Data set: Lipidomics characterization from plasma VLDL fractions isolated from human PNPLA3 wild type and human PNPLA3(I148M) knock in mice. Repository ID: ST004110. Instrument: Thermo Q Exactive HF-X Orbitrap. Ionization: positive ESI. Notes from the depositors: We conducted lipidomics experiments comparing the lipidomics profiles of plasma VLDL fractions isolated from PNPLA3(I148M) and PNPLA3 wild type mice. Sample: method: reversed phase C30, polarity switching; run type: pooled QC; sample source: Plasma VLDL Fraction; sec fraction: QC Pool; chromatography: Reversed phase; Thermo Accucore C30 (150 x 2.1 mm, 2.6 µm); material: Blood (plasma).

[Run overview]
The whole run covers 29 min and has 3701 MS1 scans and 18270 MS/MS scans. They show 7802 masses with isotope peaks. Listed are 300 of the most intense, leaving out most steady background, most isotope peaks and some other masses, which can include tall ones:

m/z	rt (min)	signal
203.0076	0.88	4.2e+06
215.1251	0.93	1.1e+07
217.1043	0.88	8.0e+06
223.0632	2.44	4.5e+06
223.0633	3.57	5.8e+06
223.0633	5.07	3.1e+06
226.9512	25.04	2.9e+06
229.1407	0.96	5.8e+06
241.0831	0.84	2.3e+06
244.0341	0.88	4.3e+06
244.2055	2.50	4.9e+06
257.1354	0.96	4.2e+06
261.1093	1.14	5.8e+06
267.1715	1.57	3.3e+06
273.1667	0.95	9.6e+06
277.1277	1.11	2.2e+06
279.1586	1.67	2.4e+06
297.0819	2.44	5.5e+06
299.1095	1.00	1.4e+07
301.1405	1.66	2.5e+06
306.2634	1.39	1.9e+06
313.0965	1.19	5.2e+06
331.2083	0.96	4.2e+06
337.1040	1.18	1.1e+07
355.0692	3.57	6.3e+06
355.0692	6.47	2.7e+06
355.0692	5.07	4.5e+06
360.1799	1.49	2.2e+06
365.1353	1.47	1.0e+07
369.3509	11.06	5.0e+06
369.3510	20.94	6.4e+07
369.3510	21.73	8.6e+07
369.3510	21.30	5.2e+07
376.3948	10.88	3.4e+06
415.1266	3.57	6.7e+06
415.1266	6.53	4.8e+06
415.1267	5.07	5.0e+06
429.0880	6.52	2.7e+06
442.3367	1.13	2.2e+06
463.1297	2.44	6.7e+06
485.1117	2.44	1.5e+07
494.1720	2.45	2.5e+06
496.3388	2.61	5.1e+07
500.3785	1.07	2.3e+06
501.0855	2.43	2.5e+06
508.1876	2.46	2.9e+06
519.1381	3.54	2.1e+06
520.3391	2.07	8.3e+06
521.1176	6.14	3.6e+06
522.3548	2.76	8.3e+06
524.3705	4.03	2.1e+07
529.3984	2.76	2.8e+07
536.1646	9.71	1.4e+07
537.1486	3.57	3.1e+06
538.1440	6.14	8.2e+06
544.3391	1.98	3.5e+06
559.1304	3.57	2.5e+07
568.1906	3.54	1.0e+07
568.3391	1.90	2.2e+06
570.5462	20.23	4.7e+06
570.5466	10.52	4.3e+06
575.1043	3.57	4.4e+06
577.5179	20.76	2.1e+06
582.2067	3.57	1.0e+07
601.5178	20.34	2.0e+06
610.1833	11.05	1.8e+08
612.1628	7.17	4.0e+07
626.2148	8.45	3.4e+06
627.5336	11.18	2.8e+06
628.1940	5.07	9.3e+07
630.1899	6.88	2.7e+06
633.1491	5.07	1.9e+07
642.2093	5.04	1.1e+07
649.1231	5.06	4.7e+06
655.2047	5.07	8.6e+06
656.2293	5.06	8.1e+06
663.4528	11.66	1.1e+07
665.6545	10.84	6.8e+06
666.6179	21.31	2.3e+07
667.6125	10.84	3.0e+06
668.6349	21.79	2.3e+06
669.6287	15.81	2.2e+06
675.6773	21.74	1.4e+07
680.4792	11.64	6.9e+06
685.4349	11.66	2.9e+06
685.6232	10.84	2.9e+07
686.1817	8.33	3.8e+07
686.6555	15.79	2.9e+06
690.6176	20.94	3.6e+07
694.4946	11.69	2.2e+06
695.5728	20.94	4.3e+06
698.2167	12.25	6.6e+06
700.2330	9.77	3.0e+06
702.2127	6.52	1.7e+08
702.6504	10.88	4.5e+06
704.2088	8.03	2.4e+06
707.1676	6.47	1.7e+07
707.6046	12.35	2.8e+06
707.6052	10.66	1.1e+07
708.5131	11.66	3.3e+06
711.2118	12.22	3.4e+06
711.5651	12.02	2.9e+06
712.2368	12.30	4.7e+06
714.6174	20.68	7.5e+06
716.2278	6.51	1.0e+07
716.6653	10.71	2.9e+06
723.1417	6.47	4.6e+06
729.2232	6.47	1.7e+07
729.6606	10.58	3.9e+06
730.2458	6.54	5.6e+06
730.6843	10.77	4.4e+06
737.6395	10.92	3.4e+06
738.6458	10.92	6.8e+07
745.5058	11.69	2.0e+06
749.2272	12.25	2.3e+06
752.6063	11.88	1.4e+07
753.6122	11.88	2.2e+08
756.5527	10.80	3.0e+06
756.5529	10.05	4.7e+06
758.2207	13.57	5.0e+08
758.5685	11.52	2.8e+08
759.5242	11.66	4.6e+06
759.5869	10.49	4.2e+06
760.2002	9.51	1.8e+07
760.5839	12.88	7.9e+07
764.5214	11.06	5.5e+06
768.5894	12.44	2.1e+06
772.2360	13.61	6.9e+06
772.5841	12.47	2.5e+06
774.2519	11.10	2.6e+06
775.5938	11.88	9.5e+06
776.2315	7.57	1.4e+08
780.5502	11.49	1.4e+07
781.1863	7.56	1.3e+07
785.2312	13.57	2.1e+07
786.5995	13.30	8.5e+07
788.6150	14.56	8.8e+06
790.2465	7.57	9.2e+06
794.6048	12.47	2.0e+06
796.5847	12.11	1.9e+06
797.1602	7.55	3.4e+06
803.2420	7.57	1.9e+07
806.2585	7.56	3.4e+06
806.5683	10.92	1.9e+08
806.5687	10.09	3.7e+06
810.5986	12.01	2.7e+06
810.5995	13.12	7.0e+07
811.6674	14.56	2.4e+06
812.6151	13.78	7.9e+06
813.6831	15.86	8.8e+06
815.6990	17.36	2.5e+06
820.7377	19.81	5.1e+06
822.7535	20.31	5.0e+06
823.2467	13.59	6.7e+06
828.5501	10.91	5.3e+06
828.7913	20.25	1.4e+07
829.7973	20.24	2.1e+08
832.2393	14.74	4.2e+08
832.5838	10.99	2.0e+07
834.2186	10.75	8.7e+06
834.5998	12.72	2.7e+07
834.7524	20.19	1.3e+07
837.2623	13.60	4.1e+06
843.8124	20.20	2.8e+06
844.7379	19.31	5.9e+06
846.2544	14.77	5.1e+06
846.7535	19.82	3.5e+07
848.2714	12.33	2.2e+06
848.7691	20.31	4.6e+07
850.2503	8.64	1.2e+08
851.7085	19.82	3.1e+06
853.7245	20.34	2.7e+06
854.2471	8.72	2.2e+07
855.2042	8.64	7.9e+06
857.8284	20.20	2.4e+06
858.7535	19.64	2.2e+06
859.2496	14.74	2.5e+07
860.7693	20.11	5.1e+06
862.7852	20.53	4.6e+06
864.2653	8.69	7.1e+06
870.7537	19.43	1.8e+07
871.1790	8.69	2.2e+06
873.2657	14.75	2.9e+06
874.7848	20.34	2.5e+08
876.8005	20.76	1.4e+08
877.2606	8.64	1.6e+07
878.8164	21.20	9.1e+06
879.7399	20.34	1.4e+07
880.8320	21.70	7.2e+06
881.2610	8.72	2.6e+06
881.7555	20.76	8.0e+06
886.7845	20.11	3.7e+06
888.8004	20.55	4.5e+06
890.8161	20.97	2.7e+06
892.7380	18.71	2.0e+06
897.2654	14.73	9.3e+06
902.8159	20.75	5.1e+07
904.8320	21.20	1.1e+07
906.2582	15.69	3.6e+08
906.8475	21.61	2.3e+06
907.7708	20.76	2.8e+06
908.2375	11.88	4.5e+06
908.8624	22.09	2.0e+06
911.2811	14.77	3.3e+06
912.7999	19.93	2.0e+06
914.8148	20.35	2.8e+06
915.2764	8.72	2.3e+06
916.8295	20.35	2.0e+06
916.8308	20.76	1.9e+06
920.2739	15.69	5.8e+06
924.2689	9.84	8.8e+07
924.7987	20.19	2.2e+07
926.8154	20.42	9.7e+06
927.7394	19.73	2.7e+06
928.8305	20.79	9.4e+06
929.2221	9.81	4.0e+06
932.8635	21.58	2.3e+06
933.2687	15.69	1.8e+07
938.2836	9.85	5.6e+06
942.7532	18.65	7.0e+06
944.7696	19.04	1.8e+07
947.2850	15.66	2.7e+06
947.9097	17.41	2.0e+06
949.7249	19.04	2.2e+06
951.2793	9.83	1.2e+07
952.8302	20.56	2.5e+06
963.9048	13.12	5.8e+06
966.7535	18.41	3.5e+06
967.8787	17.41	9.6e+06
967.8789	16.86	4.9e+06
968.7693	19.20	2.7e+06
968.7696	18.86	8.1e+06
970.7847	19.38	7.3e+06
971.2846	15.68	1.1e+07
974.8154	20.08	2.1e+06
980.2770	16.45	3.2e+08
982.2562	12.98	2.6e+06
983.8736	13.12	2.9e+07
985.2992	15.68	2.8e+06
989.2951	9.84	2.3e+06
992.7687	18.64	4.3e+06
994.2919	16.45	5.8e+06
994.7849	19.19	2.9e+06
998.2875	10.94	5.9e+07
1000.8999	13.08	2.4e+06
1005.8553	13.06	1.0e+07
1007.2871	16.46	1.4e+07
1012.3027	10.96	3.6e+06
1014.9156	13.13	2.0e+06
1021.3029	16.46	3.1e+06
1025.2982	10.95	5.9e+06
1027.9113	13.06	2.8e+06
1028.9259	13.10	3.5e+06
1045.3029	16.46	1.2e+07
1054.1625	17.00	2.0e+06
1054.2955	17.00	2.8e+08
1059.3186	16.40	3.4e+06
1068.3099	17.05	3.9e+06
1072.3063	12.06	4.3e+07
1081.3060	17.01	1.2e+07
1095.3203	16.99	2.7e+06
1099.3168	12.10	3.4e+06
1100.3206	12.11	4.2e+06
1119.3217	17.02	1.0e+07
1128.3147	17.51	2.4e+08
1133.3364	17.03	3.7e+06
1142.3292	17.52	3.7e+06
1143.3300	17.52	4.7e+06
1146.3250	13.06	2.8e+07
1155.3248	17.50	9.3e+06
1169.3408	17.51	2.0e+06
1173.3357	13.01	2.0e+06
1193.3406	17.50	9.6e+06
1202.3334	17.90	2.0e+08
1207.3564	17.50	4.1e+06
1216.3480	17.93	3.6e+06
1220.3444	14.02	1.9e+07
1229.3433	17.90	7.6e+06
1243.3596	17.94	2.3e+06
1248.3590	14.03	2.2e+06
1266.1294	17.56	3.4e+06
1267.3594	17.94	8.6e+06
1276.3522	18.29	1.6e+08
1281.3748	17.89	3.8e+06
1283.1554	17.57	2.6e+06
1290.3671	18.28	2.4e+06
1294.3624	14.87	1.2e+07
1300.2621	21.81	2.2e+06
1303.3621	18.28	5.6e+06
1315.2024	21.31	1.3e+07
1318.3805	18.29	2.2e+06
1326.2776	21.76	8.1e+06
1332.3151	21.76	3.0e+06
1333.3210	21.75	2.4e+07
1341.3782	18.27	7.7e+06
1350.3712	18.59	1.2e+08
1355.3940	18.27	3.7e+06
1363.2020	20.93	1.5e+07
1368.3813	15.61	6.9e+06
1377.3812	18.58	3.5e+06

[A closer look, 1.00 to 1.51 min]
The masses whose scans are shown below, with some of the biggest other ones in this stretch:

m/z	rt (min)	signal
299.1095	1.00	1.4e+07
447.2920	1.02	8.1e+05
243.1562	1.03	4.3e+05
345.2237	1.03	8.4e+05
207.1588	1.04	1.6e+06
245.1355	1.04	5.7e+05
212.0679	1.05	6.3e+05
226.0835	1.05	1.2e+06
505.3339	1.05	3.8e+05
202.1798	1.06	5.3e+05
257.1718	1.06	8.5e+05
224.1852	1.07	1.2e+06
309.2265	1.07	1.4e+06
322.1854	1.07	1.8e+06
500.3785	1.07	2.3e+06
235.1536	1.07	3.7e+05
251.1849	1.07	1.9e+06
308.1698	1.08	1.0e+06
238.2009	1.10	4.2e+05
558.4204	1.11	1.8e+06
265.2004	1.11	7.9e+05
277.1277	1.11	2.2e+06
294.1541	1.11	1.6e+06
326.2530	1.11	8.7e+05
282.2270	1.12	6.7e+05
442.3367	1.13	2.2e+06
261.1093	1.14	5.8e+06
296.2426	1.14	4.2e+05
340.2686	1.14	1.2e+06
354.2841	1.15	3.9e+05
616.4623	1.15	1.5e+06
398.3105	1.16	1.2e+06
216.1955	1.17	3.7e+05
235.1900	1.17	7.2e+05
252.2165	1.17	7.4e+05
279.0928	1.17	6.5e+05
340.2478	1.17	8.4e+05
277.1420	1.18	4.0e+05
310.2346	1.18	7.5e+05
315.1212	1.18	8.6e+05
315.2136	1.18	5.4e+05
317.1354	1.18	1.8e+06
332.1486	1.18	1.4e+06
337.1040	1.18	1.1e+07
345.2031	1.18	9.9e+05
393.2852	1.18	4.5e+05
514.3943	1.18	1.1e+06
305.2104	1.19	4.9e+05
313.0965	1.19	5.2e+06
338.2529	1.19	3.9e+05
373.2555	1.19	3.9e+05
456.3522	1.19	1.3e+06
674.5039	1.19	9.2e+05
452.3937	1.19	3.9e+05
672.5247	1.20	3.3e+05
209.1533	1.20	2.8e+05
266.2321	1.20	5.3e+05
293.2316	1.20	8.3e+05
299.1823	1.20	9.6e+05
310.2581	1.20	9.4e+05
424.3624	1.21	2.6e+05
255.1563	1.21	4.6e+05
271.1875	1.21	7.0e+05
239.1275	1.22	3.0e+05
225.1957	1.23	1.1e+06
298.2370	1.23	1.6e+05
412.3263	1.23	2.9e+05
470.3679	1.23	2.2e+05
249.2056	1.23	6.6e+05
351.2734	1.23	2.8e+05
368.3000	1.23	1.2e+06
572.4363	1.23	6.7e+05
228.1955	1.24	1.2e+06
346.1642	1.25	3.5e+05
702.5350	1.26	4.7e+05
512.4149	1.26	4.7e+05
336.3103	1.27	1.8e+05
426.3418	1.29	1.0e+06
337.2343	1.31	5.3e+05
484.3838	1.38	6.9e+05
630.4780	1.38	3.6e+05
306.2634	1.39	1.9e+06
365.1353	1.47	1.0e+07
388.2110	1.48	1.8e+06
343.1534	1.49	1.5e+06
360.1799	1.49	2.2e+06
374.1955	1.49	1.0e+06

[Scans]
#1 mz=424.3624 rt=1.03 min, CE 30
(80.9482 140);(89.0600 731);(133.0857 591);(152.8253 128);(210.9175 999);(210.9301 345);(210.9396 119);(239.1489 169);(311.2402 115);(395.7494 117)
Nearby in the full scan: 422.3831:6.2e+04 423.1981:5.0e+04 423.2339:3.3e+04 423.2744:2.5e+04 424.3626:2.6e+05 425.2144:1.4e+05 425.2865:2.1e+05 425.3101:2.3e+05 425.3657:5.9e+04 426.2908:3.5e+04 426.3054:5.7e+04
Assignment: Tentative composition C22H50NO6+. The call may need more than this one scan. Much of the strong signal is not assigned to this ion.

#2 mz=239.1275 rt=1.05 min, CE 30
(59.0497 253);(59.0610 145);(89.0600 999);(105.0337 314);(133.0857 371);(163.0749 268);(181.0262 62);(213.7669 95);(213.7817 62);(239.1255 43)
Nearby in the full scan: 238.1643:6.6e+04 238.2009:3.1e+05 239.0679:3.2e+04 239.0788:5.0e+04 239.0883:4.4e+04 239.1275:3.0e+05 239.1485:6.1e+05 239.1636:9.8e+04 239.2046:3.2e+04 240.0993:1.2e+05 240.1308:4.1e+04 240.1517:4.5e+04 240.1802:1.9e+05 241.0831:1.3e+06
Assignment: Ion C13H19O4+, likely [M+H]+ of C13H18O4; structure open. Estimated probability 0.93. Class: Benzene and substituted derivatives.
Fragment ions: m/z 59.0497 C3H7O+; m/z 89.0600 C4H9O2+; m/z 105.0337 C7H5O+; m/z 133.0857 C6H13O3+; m/z 163.0749 C10H11O2+ (loss of C3H8O2); m/z 239.1255 C13H19O4+ (precursor)

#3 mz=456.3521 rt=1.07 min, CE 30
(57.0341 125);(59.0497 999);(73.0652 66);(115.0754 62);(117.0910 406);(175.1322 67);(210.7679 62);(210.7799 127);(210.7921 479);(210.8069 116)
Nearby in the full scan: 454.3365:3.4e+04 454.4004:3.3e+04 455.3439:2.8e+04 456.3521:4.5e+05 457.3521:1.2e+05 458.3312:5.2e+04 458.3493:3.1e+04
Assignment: Small ions: 117.0910 C6H13O2+, 115.0754 C6H11O2+, 73.0652 C4H9O+. No confident formula. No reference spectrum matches.

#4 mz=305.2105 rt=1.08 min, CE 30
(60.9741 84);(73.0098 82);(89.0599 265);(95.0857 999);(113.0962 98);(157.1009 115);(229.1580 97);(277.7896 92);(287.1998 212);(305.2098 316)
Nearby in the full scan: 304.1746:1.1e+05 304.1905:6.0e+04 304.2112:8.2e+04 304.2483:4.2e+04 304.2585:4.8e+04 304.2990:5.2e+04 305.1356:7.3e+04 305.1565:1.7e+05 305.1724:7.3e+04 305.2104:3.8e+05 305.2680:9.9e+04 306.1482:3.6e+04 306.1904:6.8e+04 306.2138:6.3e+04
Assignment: Composition C19H29O3+; not identified further. Estimated probability 0.94.
Candidates for C19H28O3 [M+H]+, with the chance of each: CC12C=CC3(CCC4C(CO)C5(O)CCC4(CO5)C3CC1)C2 16%; CC12CCC34OOC5CCC3(C)C(CCC4C1CCC2=O)C5 4%; none of these 80%
Fragment ions: m/z 95.0857 C7H11+; m/z 113.0962 C7H13O+; m/z 157.1009 C12H13+; m/z 229.1580 C16H21O+ (loss of C3H8O2); m/z 305.2098 C19H29O3+ (precursor)

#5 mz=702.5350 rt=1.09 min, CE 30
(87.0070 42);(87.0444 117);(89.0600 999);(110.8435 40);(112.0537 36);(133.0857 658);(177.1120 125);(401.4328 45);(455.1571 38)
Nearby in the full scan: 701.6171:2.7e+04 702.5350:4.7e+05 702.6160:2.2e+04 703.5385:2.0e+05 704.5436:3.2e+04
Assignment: Tentative composition C35H76NO12+. Estimated probability 0.58.
Candidates for C35H72O12 [M+NH4]+, with the chance of each: CCCCCCCCCCCCCOCCOCCOCCOCCOCCOCCOCCOCCOCCOCCOCCO 23%; none of these 77%
Fragment ions: m/z 87.0070 C3H3O3+; m/z 87.0444 C4H7O2+; m/z 89.0600 C4H9O2+; m/z 133.0857 C6H13O3+; m/z 177.1120 C8H17O4+

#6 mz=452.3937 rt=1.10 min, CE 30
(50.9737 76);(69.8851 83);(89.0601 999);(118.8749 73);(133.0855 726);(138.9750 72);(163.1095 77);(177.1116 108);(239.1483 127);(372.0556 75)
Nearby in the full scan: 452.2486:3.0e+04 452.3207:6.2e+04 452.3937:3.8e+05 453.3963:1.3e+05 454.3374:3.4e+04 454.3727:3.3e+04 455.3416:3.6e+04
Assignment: Ion C24H54NO6+, likely [M+NH4]+ of C24H50O6; structure open. Estimated probability 0.95.
Fragment ions: m/z 239.1483 C10H23O6+

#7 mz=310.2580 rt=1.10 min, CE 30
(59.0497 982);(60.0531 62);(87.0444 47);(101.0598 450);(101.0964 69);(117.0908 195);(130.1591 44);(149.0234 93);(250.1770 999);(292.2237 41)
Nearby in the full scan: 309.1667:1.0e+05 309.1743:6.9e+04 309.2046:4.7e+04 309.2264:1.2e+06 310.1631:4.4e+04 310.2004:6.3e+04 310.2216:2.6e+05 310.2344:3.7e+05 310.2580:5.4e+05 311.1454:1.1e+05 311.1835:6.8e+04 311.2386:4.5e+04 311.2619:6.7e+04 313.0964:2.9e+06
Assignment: Tentative composition C15H36NO5+. Another ion of the same compound would help confirm this. Estimated probability 0.85. The spectrum may be mixed.
Fragment ions: m/z 59.0497 C3H7O+; m/z 87.0444 C4H7O2+; m/z 101.0598 C5H9O2+; m/z 101.0964 C6H13O+; m/z 117.0908 C6H13O2+

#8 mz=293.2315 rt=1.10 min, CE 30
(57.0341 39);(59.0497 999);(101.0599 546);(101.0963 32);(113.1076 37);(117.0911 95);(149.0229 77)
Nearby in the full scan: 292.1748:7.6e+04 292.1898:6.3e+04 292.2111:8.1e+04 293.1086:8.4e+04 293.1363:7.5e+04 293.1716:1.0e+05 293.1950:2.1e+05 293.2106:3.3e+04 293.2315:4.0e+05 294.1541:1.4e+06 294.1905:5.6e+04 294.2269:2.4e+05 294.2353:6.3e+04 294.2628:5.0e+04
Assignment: Elutes with scan 7, and together they fit one molecule, C15H32O5, as [M+NH4]+ there and [M+H]+ here. So this ion is probably C15H33O5+.
Fragment ions: m/z 59.0497 C3H7O+; m/z 101.0599 C5H9O2+; m/z 117.0911 C6H13O2+

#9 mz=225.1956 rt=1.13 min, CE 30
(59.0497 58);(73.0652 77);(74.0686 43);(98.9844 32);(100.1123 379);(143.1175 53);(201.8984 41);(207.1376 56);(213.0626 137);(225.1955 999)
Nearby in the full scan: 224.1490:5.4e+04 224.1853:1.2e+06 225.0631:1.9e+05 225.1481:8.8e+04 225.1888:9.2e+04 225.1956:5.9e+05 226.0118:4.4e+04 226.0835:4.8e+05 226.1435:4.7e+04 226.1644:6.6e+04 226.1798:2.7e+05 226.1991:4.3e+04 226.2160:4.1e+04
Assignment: [M+H]+ of C13H24N2O, probably Dicyclohexylurea, O=C(NC1CCCCC1)NC1CCCCC1. Estimated probability 0.90.
Candidates for C13H24N2O [M+H]+, with the chance of each: Dicyclohexylurea, O=C(NC1CCCCC1)NC1CCCCC1 90%; none of these 10%
Fragment ions: m/z 59.0497 C3H7O+; m/z 73.0652 C4H9O+; m/z 100.1123 C6H14N+ (*NC1CCCCC1); m/z 143.1175 C7H15N2O+ (*NC(=O)NC1CCCCC1); m/z 225.1955 C13H25N2O+ (precursor)

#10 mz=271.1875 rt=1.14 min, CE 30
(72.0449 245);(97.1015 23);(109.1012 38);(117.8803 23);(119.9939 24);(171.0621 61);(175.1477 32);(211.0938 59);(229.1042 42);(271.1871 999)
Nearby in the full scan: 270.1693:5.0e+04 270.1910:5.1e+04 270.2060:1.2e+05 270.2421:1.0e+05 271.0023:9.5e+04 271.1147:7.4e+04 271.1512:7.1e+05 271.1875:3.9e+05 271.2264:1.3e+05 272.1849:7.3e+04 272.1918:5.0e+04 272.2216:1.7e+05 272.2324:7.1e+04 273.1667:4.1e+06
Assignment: Composition C13H28NaO4+; not identified further. Another ion of the same compound would help confirm this. The spectrum may be mixed.

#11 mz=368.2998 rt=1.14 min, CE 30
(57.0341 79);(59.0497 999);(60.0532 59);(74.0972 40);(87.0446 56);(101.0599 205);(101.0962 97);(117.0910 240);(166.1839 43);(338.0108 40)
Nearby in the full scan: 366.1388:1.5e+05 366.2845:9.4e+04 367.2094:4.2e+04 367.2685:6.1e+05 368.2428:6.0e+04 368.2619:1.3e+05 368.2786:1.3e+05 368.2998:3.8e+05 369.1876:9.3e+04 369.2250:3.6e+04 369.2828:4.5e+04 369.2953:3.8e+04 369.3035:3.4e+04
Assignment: Ion C18H42NO6+, likely [M+NH4]+ of C18H38O6; structure open. Estimated probability 0.90.
Candidates for C18H38O6 [M+NH4]+, with the chance of each: CCCOC(C)COC(C)COC(C)COC(C)COC(C)CO 19%; CC(O)COC(C)COC(C)COC(C)COC(C)COC(C)C (in silico) 14%; CC(C)OC(C)COC(C)COC(C)COC(C)COC(C)CO 6%; CCCOCC(C)OCC(C)OCC(C)OCC(C)OCC(C)O 6%; none of these 55%
Fragment ions: m/z 57.0341 C3H5O+; m/z 59.0497 C3H7O+; m/z 87.0446 C4H7O2+; m/z 101.0599 C5H9O2+; m/z 101.0962 C6H13O+; m/z 117.0910 C6H13O2+

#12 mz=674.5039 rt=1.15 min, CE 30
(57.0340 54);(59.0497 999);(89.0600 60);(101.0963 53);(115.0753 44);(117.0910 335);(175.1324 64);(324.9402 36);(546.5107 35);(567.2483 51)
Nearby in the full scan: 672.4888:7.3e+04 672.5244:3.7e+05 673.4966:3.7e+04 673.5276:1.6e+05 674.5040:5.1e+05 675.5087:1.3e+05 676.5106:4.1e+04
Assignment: PPG (11), CC(O)COC(C)COC(C)COC(C)COC(C)COC(C)COC(C)COC(C)COC(C)COC(C)COC(C)CO; C33H68O12, [M+NH4]+. No standard was run. Estimated probability 0.92.
Candidates for C33H68O12 [M+NH4]+, with the chance of each: PPG (11), CC(O)COC(C)COC(C)COC(C)COC(C)COC(C)COC(C)COC(C)COC(C)COC(C)COC(C)CO 92%; none of these 8%
Fragment ions: m/z 57.0340 C3H5O+; m/z 59.0497 C3H7O+; m/z 89.0600 C4H9O2+ (*COC(C)CO); m/z 101.0963 C6H13O+; m/z 115.0753 C6H11O2+; m/z 117.0910 C6H13O2+; m/z 175.1324 C9H19O3+

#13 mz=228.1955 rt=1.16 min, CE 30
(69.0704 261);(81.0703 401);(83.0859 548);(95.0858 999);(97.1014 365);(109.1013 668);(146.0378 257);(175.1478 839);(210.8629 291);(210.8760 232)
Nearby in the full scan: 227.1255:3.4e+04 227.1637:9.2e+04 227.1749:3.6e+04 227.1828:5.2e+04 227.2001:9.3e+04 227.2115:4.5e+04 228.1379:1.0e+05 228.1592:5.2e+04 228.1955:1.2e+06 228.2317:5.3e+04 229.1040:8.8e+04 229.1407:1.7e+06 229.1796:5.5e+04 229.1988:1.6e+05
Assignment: Composition C13H26NO2+; not identified further. Estimated probability 1.00.
Fragment ions: m/z 69.0704 C5H9+; m/z 81.0703 C6H9+; m/z 83.0859 C6H11+; m/z 95.0858 C7H11+; m/z 97.1014 C7H13+; m/z 109.1013 C8H13+; m/z 175.1478 C13H19+ (loss of 2 H2O + NH3)

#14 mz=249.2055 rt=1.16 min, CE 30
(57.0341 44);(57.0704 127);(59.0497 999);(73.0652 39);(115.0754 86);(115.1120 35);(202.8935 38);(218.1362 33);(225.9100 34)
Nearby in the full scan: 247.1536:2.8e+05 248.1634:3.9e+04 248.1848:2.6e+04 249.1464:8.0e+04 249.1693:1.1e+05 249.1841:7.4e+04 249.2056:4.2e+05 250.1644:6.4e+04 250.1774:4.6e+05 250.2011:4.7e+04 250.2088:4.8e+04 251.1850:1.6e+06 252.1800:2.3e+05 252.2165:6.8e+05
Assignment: Comes out with scan 10, and together they fit one molecule, C13H28O4, as [M+Na]+ there and [M+H]+ here. The ion is then C13H29O4+.
Candidates for C13H28O4 [M+H]+, with the chance of each: Tri(propylene glycol) butyl ether, CCCCOCC(C)OCC(C)OCC(C)O 11%; 2-[2-(2-butoxypropoxy)propoxy]propan-1-ol, CCCCOC(C)COC(C)COC(C)CO 4%; 3-[3-(3-butoxypropoxy)propoxy]propan-1-ol, CCCCOCCCOCCCOCCCO 3%; none of these 82%
Fragment ions: m/z 57.0341 C3H5O+; m/z 57.0704 C4H9+; m/z 59.0497 C3H7O+; m/z 115.0754 C6H11O2+

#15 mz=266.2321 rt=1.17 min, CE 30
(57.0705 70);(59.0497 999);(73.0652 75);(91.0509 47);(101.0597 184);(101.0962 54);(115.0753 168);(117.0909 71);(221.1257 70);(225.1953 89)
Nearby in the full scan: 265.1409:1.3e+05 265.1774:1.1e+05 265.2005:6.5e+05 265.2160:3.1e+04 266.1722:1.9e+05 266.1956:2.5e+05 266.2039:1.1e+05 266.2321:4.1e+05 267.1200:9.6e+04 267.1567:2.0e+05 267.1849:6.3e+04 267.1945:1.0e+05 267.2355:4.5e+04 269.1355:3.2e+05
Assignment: Elutes with scan 14, and together they fit one molecule, C13H28O4, as [M+H]+ there and [M+NH4]+ here. So this ion is probably C13H32NO4+.
Fragment ions: m/z 57.0705 C4H9+; m/z 59.0497 C3H7O+; m/z 73.0652 C4H9O+; m/z 101.0597 C5H9O2+; m/z 101.0962 C6H13O+; m/z 115.0753 C6H11O2+; m/z 117.0909 C6H13O2+

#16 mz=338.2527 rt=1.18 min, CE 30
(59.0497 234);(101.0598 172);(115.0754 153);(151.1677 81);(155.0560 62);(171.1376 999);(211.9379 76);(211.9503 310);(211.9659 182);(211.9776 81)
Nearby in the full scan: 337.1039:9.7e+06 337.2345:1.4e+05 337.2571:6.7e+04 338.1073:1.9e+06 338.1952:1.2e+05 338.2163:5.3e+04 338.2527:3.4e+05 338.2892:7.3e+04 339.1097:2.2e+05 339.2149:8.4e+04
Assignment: Small ions: 115.0754 C6H11O2+, 101.0598 C5H9O2+, 59.0497 C3H7O+. No confident formula. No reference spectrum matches. The spectrum may be mixed.

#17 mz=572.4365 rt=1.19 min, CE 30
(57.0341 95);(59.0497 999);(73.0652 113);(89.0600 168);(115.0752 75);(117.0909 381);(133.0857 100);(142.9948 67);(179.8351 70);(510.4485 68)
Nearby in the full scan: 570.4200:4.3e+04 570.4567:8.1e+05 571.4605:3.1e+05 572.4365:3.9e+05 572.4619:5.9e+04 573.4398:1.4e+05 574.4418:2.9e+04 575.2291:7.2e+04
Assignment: Ion C28H62NO10+, likely [M+NH4]+ of C28H58O10; structure open. Estimated probability 0.91.
Candidates for C28H58O10 [M+NH4]+, with the chance of each: COC(C)COC(C)COC(C)COC(C)COC(C)COC(C)COC(C)COC(C)COC(C)CO 30%; COCC(C)OCC(C)OCC(C)OCC(C)OCC(C)OCC(C)OCC(C)OCC(C)OCC(C)O 27%; none of these 43%
Fragment ions: m/z 57.0341 C3H5O+; m/z 59.0497 C3H7O+; m/z 73.0652 C4H9O+; m/z 89.0600 C4H9O2+; m/z 115.0752 C6H11O2+; m/z 117.0909 C6H13O2+; m/z 133.0857 C6H13O3+

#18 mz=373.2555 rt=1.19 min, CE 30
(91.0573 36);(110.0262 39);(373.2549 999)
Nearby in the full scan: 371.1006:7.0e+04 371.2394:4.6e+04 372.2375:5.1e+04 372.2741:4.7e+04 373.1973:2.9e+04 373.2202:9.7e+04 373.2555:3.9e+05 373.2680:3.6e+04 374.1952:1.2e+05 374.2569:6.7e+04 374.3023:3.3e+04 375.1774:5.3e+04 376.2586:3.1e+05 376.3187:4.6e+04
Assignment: Tentative composition C18H38NaO6+. Another ion of the same compound would help confirm this.

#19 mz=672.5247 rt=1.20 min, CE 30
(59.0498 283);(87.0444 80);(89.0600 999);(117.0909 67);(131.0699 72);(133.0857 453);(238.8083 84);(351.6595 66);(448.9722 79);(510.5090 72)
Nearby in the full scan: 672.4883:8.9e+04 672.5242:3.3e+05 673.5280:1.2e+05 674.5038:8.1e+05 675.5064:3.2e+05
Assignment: Ion C34H74NO11+, likely [M+NH4]+ of C34H70O11; structure open. Estimated probability 0.74.
Candidates for C34H70O11 [M+NH4]+, with the chance of each: CCCCCCCCCCCCCCOCCOCCOCCOCCOCCOCCOCCOCCOCCOCCO 37%; none of these 63%
Fragment ions: m/z 59.0498 C3H7O+; m/z 87.0444 C4H7O2+; m/z 89.0600 C4H9O2+; m/z 117.0909 C6H13O2+; m/z 131.0699 C6H11O3+; m/z 133.0857 C6H13O3+

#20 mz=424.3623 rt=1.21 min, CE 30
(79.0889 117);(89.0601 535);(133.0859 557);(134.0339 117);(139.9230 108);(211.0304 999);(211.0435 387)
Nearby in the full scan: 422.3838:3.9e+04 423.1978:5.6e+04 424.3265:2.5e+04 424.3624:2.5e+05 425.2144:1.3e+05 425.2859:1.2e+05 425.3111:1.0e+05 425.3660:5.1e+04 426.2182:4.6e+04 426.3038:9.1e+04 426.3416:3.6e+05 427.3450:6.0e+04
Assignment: Small ions: 133.0859 C6H13O3+, 89.0601 C4H9O2+. Commonly read as 133.0859 (polyethylene glycol unit), 89.0601 (polyethylene glycol unit), though other structures fit. No confident formula. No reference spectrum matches.

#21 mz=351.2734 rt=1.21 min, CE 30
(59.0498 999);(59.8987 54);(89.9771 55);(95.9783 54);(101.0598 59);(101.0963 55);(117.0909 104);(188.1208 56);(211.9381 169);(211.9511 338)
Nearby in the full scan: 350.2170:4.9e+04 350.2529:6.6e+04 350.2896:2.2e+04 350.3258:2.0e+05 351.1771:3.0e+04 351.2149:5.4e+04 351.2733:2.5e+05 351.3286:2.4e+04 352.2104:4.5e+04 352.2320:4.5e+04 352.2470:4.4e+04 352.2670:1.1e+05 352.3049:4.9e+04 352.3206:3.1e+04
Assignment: Tentative composition C18H39O6+. Estimated probability 0.71.
Candidates for C18H38O6 [M+H]+, with the chance of each: CC(C)OC(C)COC(C)COC(C)COC(C)COC(C)CO 17%; CCCOCC(C)OCC(C)OCC(C)OCC(C)OCC(C)O 17%; CCCOC(C)COC(C)COC(C)COC(C)COC(C)CO 9%; none of these 57%
Fragment ions: m/z 59.0498 C3H7O+; m/z 101.0598 C5H9O2+; m/z 101.0963 C6H13O+; m/z 117.0909 C6H13O2+

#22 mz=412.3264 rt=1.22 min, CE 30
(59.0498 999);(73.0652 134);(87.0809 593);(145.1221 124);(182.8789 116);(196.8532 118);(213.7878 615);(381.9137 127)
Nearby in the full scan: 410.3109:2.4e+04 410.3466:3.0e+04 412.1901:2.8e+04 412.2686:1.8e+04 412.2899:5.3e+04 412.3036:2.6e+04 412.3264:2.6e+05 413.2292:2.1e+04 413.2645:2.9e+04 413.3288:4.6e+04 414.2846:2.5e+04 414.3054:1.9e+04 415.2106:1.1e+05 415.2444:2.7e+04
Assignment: Small ions: 145.1221 C8H17O2+, 87.0809 C5H11O+, 73.0652 C4H9O+. No confident formula. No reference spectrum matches.

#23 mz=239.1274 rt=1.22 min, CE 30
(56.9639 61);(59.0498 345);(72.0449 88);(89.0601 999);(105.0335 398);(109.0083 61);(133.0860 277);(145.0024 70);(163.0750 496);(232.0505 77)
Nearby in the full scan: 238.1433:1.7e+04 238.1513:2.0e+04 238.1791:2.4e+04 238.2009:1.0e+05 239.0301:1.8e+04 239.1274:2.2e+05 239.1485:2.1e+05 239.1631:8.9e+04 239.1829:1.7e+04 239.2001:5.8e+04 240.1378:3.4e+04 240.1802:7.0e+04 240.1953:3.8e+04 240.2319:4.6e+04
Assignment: Ion C13H19O4+, likely [M+H]+ of C13H18O4; structure open. A better scan would help confirm this. Estimated probability 0.91. The spectrum may be mixed.
Fragment ions: m/z 59.0498 C3H7O+; m/z 89.0601 C4H9O2+; m/z 105.0335 C7H5O+; m/z 133.0860 C6H13O3+; m/z 163.0750 C10H11O2+ (loss of C3H8O2)

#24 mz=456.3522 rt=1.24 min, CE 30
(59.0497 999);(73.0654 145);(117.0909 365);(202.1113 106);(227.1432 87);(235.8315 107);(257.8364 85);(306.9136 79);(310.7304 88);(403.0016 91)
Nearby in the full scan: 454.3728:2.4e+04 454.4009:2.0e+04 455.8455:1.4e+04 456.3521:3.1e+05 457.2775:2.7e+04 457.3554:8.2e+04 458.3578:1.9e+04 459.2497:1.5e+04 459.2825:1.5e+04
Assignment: Ion C22H50NO8+, likely [M+NH4]+ of C22H46O8; structure open. Estimated probability 0.83. Class: Organooxygen compounds.
Fragment ions: m/z 59.0497 C3H7O+; m/z 73.0654 C4H9O+; m/z 117.0909 C6H13O2+; m/z 227.1432 C16H19O+

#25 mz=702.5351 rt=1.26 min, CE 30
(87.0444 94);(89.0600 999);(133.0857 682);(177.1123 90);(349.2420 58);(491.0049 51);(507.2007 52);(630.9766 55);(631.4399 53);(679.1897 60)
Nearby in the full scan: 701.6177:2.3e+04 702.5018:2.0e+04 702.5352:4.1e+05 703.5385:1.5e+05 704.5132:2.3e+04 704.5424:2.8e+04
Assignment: Tentative composition C35H76NO12+. Estimated probability 0.58.
Candidates for C35H72O12 [M+NH4]+, with the chance of each: CCCCCCCCCCCCCOCCOCCOCCOCCOCCOCCOCCOCCOCCOCCOCCO 22%; none of these 78%
Fragment ions: m/z 87.0444 C4H7O2+; m/z 89.0600 C4H9O2+; m/z 133.0857 C6H13O3+; m/z 177.1123 C8H17O4+

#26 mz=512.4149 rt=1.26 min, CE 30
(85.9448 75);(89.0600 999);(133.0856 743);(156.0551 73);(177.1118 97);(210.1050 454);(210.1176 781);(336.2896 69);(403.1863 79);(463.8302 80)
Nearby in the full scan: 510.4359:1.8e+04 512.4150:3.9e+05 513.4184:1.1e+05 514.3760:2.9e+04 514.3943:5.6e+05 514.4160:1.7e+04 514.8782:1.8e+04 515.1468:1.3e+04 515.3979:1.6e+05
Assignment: Ion C26H58NO8+, likely [M+NH4]+ of C26H54O8; structure open. Estimated probability 0.92.
Candidates for C26H54O8 [M+NH4]+, with the chance of each: Dodecylheptaglycol, CCCCCCCCCCCCOCCOCCOCCOCCOCCOCCOCCO 30%; none of these 70%
Fragment ions: m/z 89.0600 C4H9O2+; m/z 133.0856 C6H13O3+; m/z 177.1118 C8H17O4+

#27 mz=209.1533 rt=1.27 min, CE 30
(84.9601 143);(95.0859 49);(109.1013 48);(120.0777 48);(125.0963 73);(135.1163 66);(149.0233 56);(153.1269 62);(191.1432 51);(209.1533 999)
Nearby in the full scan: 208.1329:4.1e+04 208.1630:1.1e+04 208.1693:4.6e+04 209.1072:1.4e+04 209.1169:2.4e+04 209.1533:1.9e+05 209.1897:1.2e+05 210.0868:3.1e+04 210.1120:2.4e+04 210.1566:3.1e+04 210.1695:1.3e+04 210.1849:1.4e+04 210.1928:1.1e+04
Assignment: Tentative composition C13H21O2+.

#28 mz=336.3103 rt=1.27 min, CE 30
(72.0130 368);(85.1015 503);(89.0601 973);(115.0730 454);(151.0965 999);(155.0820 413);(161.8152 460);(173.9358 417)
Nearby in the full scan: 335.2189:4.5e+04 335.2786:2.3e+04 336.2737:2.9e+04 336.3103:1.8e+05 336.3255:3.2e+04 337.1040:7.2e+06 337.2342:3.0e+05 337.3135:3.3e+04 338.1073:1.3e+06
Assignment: Tentatively Triethylene Glycol Monododecyl Ether, CCCCCCCCCCCCOCCOCCOCCO or a related isomer (C18H38O4, [M+NH4]+). The call may need more than this one scan. Estimated probability 0.52.
Fragment ions: m/z 85.1015 C6H13+; m/z 151.0965 C6H15O4+

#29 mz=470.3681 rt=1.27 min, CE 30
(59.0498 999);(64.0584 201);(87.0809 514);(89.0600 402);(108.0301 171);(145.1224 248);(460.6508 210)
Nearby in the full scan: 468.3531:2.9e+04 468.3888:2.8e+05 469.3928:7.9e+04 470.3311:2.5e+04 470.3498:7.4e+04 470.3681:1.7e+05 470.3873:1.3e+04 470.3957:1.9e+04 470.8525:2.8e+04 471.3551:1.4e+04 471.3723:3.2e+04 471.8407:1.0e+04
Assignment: Small ions: 145.1224 C8H17O2+, 89.0600 C4H9O2+, 87.0809 C5H11O+. Commonly read as 89.0600 (polyethylene glycol unit), though other structures fit. No confident formula. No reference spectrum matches.

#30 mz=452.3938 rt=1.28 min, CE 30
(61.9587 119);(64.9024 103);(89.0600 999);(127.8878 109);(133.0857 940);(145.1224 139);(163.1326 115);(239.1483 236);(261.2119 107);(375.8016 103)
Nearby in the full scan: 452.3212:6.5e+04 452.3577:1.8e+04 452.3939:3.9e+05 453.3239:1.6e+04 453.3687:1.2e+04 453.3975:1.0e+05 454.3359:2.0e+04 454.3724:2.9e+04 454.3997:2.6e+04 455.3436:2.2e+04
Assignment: Ion C24H54NO6+, likely [M+NH4]+ of C24H50O6; structure open. Estimated probability 0.92.
Fragment ions: m/z 145.1224 C8H17O2+; m/z 163.1326 C8H19O3+; m/z 239.1483 C10H23O6+

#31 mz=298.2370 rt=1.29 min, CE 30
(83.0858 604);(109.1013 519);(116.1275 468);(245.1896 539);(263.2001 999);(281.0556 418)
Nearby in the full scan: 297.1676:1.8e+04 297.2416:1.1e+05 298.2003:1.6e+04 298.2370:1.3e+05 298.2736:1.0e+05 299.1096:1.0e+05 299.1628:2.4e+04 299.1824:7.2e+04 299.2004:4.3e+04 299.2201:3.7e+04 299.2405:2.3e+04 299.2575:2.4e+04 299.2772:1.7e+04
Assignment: Tentative composition C17H32NO3+. Estimated probability 0.80. The spectrum may be mixed.
Fragment ions: m/z 83.0858 C6H11+; m/z 109.1013 C8H13+; m/z 245.1896 C17H25O+ (loss of 2 H2O + NH3); m/z 263.2001 C17H27O2+ (loss of H2O + NH3)

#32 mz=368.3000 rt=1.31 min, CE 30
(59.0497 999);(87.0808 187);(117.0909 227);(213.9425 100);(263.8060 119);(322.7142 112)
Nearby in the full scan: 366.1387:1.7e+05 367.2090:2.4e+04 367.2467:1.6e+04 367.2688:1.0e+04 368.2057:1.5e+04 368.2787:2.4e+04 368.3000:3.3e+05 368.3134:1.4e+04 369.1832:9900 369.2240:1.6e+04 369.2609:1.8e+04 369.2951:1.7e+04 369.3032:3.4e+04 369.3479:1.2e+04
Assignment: Ion C18H42NO6+, likely [M+NH4]+ of C18H38O6; structure open. A better scan would help confirm this. Estimated probability 0.88.
Candidates for C18H38O6 [M+NH4]+, with the chance of each: CCCOC(C)COC(C)COC(C)COC(C)COC(C)CO 17%; CC(O)COC(C)COC(C)COC(C)COC(C)COC(C)C (in silico) 12%; CC(C)OC(C)COC(C)COC(C)COC(C)COC(C)CO 5%; CCCOCC(C)OCC(C)OCC(C)OCC(C)OCC(C)O 5%; none of these 61%
Fragment ions: m/z 59.0497 C3H7O+; m/z 87.0808 C5H11O+; m/z 117.0909 C6H13O2+

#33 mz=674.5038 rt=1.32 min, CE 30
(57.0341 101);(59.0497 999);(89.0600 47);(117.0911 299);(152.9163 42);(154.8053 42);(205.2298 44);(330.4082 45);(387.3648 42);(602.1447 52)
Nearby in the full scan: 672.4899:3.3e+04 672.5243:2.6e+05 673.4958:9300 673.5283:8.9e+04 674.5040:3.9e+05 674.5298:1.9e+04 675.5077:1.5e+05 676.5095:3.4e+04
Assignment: [M+NH4]+ of C33H68O12, probably PPG (11), CC(O)COC(C)COC(C)COC(C)COC(C)COC(C)COC(C)COC(C)COC(C)COC(C)COC(C)CO. Estimated probability 0.90. Class: Organooxygen compounds.
Candidates for C33H68O12 [M+NH4]+, with the chance of each: PPG (11), CC(O)COC(C)COC(C)COC(C)COC(C)COC(C)COC(C)COC(C)COC(C)COC(C)COC(C)CO 90%; none of these 10%
Fragment ions: m/z 57.0341 C3H5O+; m/z 59.0497 C3H7O+; m/z 89.0600 C4H9O2+ (*COC(C)CO); m/z 117.0911 C6H13O2+

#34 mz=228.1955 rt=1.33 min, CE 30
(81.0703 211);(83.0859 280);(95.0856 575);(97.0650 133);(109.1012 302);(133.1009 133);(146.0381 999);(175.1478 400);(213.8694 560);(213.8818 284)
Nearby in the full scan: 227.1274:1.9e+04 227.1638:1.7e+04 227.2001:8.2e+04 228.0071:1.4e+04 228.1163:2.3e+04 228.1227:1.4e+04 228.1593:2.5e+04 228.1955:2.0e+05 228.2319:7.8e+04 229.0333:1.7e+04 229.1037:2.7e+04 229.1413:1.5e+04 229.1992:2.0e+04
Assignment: Composition C13H26NO2+; not identified further. Estimated probability 0.97.
Fragment ions: m/z 81.0703 C6H9+; m/z 83.0859 C6H11+; m/z 95.0856 C7H11+; m/z 97.0650 C6H9O+; m/z 109.1012 C8H13+; m/z 133.1009 C10H13+; m/z 175.1478 C13H19+ (loss of 2 H2O + NH3)

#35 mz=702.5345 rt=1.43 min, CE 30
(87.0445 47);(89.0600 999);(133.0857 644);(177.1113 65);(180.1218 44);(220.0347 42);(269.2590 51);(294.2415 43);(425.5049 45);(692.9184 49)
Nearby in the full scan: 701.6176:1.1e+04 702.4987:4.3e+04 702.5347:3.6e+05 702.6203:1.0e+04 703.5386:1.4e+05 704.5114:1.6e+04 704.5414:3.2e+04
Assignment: Tentative composition C35H76NO12+. Estimated probability 0.58.
Candidates for C35H72O12 [M+NH4]+, with the chance of each: CCCCCCCCCCCCCOCCOCCOCCOCCOCCOCCOCCOCCOCCOCCOCCO 22%; none of these 78%
Fragment ions: m/z 87.0445 C4H7O2+; m/z 89.0600 C4H9O2+; m/z 133.0857 C6H13O3+

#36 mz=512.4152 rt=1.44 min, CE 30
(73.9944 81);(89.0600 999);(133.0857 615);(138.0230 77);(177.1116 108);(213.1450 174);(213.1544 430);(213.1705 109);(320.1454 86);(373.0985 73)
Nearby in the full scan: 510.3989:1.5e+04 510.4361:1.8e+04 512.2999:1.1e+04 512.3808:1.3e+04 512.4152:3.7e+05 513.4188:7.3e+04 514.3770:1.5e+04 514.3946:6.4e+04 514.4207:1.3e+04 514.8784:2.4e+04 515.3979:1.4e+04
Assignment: Ion C26H58NO8+, likely [M+NH4]+ of C26H54O8; structure open. A better scan would help confirm this. Estimated probability 0.87.
Candidates for C26H54O8 [M+NH4]+, with the chance of each: Dodecylheptaglycol, CCCCCCCCCCCCOCCOCCOCCOCCOCCOCCOCCO 40%; none of these 60%
Fragment ions: m/z 89.0600 C4H9O2+; m/z 133.0857 C6H13O3+; m/z 177.1116 C8H17O4+

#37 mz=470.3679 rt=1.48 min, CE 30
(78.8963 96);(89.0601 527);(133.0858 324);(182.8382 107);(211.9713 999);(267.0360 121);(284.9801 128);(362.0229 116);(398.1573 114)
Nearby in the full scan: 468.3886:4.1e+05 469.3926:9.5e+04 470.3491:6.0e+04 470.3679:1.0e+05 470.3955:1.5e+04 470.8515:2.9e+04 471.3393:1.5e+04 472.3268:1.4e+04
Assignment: Small ions: 133.0858 C6H13O3+, 89.0601 C4H9O2+. Commonly read as 133.0858 (polyethylene glycol unit), 89.0601 (polyethylene glycol unit), though other structures fit. No confident formula. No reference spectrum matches. The spectrum may be mixed.

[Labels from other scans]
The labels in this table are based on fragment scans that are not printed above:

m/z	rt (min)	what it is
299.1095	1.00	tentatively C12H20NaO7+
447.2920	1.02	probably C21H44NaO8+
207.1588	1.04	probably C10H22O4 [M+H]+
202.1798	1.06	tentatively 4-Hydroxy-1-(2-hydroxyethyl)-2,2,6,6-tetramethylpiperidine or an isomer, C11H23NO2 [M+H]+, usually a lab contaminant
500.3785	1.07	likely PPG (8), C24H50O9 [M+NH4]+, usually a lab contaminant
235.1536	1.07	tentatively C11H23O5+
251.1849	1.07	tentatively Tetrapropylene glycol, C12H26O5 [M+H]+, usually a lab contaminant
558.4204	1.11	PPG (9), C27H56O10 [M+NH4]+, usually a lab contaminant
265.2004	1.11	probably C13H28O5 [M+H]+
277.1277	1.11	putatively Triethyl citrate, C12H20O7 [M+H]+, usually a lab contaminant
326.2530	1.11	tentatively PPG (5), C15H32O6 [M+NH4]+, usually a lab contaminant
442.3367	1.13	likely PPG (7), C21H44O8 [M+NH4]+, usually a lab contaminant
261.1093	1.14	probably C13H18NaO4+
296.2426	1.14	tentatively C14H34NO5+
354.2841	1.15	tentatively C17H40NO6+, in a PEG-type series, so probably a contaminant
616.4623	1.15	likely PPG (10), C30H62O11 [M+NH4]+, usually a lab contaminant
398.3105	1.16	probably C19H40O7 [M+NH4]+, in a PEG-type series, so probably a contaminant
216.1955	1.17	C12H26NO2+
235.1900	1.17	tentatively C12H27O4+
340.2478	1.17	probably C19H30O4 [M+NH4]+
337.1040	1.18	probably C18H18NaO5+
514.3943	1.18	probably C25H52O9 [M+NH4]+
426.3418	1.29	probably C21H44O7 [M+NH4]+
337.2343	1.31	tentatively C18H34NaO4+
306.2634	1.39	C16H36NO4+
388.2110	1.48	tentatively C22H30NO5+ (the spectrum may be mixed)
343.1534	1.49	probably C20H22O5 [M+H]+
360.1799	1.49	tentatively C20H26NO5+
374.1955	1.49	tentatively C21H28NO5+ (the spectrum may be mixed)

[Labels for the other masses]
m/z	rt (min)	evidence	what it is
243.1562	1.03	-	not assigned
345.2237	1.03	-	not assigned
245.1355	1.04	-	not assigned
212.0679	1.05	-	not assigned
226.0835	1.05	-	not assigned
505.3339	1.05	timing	probably [M+Na]+ of the molecule that gives 500.3785 (likely PPG (8)), usually a lab contaminant
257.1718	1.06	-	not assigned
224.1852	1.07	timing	probably [M+NH4]+ of the molecule that gives 207.1588 (C10H22O4)
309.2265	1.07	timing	probably [M+H]+ of the molecule that gives 326.2530 (tentatively PPG (5)), usually a lab contaminant
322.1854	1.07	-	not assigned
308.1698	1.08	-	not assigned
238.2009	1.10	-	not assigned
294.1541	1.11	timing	probably [M+NH4]+ of the molecule that gives 277.1277 (putatively Triethyl citrate), usually a lab contaminant
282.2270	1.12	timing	probably [M+NH4]+ of the molecule that gives 265.2004 (C13H28O5)
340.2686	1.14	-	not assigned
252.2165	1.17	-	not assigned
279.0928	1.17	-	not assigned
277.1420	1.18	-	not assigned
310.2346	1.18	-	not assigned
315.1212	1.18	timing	probably [M+H]+ of the molecule that gives 337.1040 (C18H18O5)
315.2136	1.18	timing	probably [M+Na]+ of the molecule that gives 293.2316 (C15H32O5)
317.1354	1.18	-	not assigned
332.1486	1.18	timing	probably [M+NH4]+ of the molecule that gives 337.1040 (C18H18O5)
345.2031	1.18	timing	probably [M+Na]+ of the molecule that gives 340.2478 (C19H30O4)
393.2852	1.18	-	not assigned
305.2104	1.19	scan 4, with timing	probably [M+H-H2O]+ of the molecule that gives 340.2478 (C19H30O4)
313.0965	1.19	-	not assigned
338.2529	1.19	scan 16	not assigned
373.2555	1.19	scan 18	tentatively C18H38NaO6+
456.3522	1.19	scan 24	probably C22H46O8 [M+NH4]+
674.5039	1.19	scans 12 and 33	PPG (11), C33H68O12 [M+NH4]+, usually a lab contaminant
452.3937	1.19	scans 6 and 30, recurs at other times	probably C24H50O6 [M+NH4]+ (perhaps background, or a peak's tail)
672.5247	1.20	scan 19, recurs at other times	probably C34H70O11 [M+NH4]+ (perhaps background, or a peak's tail)
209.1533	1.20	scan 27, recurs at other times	tentatively C13H21O2+ (perhaps background, or a peak's tail)
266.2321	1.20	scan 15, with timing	probably [M+NH4]+ of the molecule that gives 249.2056 (C13H28O4)
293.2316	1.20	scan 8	probably C15H32O5 [M+H]+
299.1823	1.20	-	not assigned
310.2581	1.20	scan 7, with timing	probably [M+NH4]+ of the molecule that gives 293.2316 (C15H32O5)
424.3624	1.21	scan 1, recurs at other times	tentatively C22H50NO6+ (the spectrum may be mixed) (perhaps background, or a peak's tail)
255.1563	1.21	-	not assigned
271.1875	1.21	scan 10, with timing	probably [M+Na]+ of the molecule that gives 249.2056 (C13H28O4)
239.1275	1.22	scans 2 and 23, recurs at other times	probably C13H18O4 [M+H]+ (perhaps background, or a peak's tail)
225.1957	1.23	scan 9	likely Dicyclohexylurea, C13H24N2O [M+H]+, usually a lab contaminant
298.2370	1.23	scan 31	tentatively C17H32NO3+ (the spectrum may be mixed)
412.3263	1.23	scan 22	not assigned
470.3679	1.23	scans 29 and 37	not assigned
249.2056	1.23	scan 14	probably C13H28O4 [M+H]+
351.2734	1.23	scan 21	tentatively C18H39O6+
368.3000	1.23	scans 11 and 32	probably C18H38O6 [M+NH4]+
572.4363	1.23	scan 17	probably C28H58O10 [M+NH4]+
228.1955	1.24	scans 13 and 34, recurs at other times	C13H26NO2+ (perhaps background, or a peak's tail)
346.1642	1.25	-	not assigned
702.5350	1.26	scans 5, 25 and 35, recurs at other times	tentatively C35H76NO12+ (perhaps background, or a peak's tail)
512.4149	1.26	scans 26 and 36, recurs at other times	probably C26H54O8 [M+NH4]+ (perhaps background, or a peak's tail)
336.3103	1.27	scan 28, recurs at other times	tentatively Triethylene Glycol Monododecyl Ether or an isomer, C18H38O4 [M+NH4]+, usually a lab contaminant (perhaps background, or a peak's tail)
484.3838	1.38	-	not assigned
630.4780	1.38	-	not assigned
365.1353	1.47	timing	probably [M+Na]+ of the molecule that gives 343.1534 (C20H22O5)

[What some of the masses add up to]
- At 1.04 min, 2 masses probably come from one molecule, C10H22O4: 207.1588 [M+H]+ and 224.1852 [M+NH4]+.
- At 1.07 min, 2 masses probably come from one molecule, likely PPG (8) (C24H50O9), usually a lab contaminant: 500.3785 [M+NH4]+ and 505.3339 [M+Na]+.
- At 1.11 min, 2 masses probably come from one molecule, putatively Triethyl citrate (C12H20O7), usually a lab contaminant: 277.1277 [M+H]+ and 294.1541 [M+NH4]+.
- At 1.11 min, 2 masses probably come from one molecule, tentatively PPG (5) (C15H32O6), usually a lab contaminant: 326.2530 [M+NH4]+ and 309.2265 [M+H]+.
- At 1.11 min, 2 masses probably come from one molecule, C13H28O5: 265.2004 [M+H]+ and 282.2270 [M+NH4]+.
- At 1.17 min, 3 masses probably come from one molecule, C19H30O4: 340.2478 [M+NH4]+, 345.2031 [M+Na]+ and 305.2104 [M+H-H2O]+.
- At 1.18 min, 3 masses probably come from one molecule, C18H18O5: 337.1040 [M+Na]+, 315.1212 [M+H]+ and 332.1486 [M+NH4]+.
- At 1.20 min, 3 masses probably come from one molecule, C15H32O5: 293.2316 [M+H]+, 315.2136 [M+Na]+ and 310.2581 [M+NH4]+.
- At 1.23 min, 3 masses probably come from one molecule, C13H28O4: 249.2056 [M+H]+, 271.1875 [M+Na]+ and 266.2321 [M+NH4]+.
- At 1.49 min, 2 masses probably come from one molecule, C20H22O5: 343.1534 [M+H]+ and 365.1353 [M+Na]+.